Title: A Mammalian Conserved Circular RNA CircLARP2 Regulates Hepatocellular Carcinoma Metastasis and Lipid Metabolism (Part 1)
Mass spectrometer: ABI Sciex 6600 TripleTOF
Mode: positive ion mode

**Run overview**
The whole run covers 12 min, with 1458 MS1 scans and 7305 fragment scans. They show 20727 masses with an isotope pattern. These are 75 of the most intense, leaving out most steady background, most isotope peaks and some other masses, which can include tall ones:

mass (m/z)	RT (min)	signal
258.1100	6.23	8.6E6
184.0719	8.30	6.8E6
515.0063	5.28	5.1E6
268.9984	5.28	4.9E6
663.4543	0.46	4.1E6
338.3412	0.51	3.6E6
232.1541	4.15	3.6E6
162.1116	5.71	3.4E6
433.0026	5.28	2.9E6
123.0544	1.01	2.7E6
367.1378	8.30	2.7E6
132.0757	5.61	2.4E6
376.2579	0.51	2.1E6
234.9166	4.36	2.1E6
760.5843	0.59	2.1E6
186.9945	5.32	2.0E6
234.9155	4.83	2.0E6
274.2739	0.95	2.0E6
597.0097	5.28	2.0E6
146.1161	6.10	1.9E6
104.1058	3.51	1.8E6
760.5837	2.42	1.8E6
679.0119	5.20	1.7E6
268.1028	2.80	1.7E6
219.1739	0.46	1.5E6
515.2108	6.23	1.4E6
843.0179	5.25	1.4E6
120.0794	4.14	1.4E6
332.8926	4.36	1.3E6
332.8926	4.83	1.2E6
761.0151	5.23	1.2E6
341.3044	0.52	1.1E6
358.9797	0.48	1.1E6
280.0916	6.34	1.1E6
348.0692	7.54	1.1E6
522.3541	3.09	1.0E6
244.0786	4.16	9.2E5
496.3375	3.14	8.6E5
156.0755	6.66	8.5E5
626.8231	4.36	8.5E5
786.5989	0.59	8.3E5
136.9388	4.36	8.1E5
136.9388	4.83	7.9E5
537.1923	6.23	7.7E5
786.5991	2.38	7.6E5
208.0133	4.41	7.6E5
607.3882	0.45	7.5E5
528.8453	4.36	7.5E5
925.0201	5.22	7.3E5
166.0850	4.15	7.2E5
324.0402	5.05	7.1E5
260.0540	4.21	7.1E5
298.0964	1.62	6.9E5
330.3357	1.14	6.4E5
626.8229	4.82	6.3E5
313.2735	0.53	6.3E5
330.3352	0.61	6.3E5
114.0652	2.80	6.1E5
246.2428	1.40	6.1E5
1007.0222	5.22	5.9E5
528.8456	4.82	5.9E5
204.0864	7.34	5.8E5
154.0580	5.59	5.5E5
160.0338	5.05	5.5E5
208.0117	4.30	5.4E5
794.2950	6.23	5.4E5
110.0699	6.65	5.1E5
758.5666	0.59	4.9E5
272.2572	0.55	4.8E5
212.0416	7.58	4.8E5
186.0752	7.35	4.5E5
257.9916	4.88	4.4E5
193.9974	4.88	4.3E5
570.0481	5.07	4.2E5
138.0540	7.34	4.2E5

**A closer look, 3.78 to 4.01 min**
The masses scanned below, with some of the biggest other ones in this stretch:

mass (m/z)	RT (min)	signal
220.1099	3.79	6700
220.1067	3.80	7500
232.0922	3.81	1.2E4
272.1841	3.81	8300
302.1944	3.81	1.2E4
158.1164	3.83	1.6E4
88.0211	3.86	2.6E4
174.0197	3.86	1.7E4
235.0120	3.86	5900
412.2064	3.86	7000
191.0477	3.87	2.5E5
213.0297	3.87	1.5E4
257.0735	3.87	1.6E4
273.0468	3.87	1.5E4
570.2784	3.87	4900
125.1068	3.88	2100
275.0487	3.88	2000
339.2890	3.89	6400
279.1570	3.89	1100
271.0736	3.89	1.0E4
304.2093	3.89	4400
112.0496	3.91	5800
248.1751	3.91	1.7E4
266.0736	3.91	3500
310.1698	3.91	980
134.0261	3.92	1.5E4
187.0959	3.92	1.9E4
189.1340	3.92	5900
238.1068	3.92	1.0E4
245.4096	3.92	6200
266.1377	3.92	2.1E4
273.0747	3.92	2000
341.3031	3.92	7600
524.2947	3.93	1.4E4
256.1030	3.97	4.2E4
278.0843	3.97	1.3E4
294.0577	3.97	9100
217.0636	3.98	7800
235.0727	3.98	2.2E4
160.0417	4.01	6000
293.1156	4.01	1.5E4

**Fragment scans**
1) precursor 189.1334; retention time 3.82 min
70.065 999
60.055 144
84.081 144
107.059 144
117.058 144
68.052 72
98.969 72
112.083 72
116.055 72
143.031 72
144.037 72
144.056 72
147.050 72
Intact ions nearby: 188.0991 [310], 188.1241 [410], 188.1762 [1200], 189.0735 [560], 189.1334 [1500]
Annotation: By mass alone: 84.081 C5H10N+, 70.065 C4H8N+. Commonly read as 70.065 (proline immonium), though other structures fit.

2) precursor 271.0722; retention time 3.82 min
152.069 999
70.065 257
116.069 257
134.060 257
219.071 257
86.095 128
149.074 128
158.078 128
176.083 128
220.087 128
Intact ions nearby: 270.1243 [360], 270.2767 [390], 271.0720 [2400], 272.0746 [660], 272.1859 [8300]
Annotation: [M+H]+ of C11H14N2O4S; best candidate, uncertain: Cc1ncc(CO)c(C2NC(C(=O)O)CS2)c1O. A better scan would help confirm this.
Peaks:
  152.069 C8H10NO2+ (loss of C3H5NO2S)
  134.060 C8H8NO+ (loss of C3H7NO3S)
  116.069 C5H10NO2+ (loss of C6H5NO2S)
  86.095 C5H12N+ (loss of C6H3NO4S)
  70.065 C4H8N+
Candidates for C11H14N2O4S [M+H]+, with the chance of each:
  Cc1ncc(CO)c(C2NC(C(=O)O)CS2)c1O 0.51
  Cc1ncc(CO)c(C=NC(CS)C(=O)O)c1O (in silico) 0.05
  none of these 0.44

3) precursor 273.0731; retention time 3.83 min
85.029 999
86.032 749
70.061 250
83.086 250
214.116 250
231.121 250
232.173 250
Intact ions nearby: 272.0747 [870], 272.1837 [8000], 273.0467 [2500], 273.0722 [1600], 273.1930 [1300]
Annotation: By mass alone: 85.029 C4H5O2+, 83.086 C6H11+. The spectrum may be mixed.

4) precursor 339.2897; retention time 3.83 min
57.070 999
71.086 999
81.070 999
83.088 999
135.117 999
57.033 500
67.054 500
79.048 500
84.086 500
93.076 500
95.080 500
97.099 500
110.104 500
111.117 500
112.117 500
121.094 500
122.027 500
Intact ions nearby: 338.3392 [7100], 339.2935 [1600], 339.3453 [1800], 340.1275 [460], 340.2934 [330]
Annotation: Best ion formula, uncertain: C21H39O3+.
Peaks:
  135.117 C10H15+
  111.117 C8H15+
  81.070 C6H9+
  71.086 C5H11+
  67.054 C5H7+
  57.070 C4H9+
  57.033 C3H5O+

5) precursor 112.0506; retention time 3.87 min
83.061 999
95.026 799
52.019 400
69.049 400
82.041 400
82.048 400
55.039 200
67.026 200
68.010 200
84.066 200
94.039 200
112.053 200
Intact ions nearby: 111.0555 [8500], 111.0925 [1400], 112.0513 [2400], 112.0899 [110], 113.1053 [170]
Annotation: C4H6N3O+; most likely C4H5N3O as [M+H]+. No structure assigned. Some main peaks are unassigned, so the spectrum may be mixed.

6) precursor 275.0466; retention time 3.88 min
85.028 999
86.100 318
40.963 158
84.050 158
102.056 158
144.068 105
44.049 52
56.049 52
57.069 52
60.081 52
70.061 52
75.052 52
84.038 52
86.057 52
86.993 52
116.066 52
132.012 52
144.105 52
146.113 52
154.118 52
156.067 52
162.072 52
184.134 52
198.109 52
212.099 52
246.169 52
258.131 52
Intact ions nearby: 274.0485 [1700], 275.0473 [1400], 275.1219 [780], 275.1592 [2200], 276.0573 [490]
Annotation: By mass alone: 102.056 C4H8NO2+, 60.081 C3H10N+, 57.069 C4H9+, 56.049 C3H6N+, 44.049 C2H6N+. The spectrum may be mixed.

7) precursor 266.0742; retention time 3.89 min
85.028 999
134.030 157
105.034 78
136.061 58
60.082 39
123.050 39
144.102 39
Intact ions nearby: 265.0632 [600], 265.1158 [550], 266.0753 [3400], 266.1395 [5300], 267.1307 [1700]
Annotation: Formula candidates: C9H11F3N3O3+ 0.13. The spectrum may be mixed.

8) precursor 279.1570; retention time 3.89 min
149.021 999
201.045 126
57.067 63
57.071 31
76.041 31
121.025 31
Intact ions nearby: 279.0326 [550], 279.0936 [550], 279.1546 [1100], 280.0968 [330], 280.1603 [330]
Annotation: Formula candidates: C14H22F3O2+ 0.08. The spectrum may be mixed.

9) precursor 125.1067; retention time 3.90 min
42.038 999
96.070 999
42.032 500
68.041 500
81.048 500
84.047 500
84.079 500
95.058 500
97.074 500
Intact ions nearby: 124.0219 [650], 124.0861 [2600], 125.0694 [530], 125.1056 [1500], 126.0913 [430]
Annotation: Best ion formula, uncertain: C7H13N2+. Some main peaks are unassigned, so the spectrum may be mixed.

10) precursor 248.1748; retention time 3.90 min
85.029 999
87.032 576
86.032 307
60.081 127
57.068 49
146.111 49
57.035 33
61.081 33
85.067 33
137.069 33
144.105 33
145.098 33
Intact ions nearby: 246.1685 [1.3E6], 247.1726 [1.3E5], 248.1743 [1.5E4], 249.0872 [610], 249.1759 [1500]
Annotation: By mass alone: 60.081 C3H10N+.

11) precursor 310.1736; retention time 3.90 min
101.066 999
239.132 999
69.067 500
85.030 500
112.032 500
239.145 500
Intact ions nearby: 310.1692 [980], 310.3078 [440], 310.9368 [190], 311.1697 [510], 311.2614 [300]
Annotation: The ion is C13H25N3NaO4+. This ion alone may not settle the call. Some main peaks are unassigned, so the spectrum may be mixed.

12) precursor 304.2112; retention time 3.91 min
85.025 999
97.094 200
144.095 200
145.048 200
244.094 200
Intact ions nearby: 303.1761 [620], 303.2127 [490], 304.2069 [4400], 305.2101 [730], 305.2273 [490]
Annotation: The ion is C15H30NO5+. A better scan would help confirm this. Some main peaks are unassigned, so the spectrum may be mixed.

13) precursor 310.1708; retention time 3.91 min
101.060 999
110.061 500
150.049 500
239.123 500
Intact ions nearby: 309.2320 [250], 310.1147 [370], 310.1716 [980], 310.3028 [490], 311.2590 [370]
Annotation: C13H25N3NaO4+; most likely C13H25N3O4 as [M+Na]+. No structure assigned. This ion alone may not settle the call.
Peaks:
  101.060 C5H9O2+

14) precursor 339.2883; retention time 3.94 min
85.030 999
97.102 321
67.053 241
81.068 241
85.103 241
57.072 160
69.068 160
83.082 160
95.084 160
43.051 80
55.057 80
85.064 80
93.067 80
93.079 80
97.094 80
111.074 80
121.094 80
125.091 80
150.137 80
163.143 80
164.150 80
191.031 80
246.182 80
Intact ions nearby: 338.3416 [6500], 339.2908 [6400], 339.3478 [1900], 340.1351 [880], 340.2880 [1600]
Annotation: The ion is C21H39O3+. Some main peaks are unassigned, so the spectrum may be mixed.

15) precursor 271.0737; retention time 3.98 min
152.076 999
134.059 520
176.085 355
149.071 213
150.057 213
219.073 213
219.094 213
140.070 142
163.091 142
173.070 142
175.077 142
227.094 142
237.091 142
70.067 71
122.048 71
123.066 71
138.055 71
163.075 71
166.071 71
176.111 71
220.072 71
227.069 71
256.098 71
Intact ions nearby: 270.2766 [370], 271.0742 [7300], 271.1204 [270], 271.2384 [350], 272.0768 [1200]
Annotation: The ion is C11H15N2O4S+. A better scan would help confirm this.

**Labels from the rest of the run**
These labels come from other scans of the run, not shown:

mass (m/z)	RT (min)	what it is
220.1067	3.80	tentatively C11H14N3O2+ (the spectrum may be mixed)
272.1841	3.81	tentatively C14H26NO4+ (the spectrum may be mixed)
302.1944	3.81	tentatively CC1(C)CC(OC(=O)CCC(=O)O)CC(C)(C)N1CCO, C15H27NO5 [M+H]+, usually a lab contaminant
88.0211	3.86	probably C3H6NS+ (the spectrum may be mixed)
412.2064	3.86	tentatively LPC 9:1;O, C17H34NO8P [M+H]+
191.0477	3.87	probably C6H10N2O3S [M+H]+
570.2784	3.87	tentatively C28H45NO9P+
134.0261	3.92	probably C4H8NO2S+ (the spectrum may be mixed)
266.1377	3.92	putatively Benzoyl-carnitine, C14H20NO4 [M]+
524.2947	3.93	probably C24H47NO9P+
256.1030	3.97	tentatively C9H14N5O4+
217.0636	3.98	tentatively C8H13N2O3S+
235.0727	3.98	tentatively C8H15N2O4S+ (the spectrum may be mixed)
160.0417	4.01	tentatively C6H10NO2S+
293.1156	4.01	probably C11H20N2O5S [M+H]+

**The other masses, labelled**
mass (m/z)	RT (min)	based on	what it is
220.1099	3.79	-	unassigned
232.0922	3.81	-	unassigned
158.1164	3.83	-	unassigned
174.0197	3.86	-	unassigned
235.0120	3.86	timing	probably [M+2Na-H]+ of the molecule that gives 191.0477 (C6H10N2O3S)
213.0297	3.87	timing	probably [M+Na]+ of the molecule that gives 191.0477 (C6H10N2O3S)
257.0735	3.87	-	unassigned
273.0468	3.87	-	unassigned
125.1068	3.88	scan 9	tentatively C7H13N2+ (the spectrum may be mixed)
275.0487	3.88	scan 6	unassigned
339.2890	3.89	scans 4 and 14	tentatively C21H39O3+
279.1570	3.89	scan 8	unassigned
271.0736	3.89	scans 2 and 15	tentatively Cc1ncc(CO)c(C2NC(C(=O)O)CS2)c1O, C11H14N2O4S [M+H]+
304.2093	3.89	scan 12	probably C15H30NO5+ (the spectrum may be mixed)
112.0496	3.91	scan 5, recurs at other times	probably C4H5N3O [M+H]+ (the spectrum may be mixed) (perhaps background, or a peak's tail)
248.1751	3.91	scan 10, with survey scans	probably an isotope peak of 246.1693
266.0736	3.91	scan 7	unassigned
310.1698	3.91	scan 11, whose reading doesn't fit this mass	unassigned
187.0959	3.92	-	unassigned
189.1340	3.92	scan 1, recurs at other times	unassigned (perhaps background, or a peak's tail)
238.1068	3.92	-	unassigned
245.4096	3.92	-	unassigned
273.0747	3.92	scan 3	unassigned
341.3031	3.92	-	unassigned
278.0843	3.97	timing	probably [M+Na]+ of the molecule that gives 256.1030 (tentatively C9H13N5O4)
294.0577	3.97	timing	probably [M+K]+ of the molecule that gives 256.1030 (tentatively C9H13N5O4)

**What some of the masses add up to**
- At 3.87 min, 3 masses probably come from one molecule, C6H10N2O3S: 191.0477 [M+H]+, 213.0297 [M+Na]+ and 235.0120 [M+2Na-H]+.
- At 3.97 min, 3 masses probably come from one molecule, C9H13N5O4: 256.1030 [M+H]+, 278.0843 [M+Na]+ and 294.0577 [M+K]+.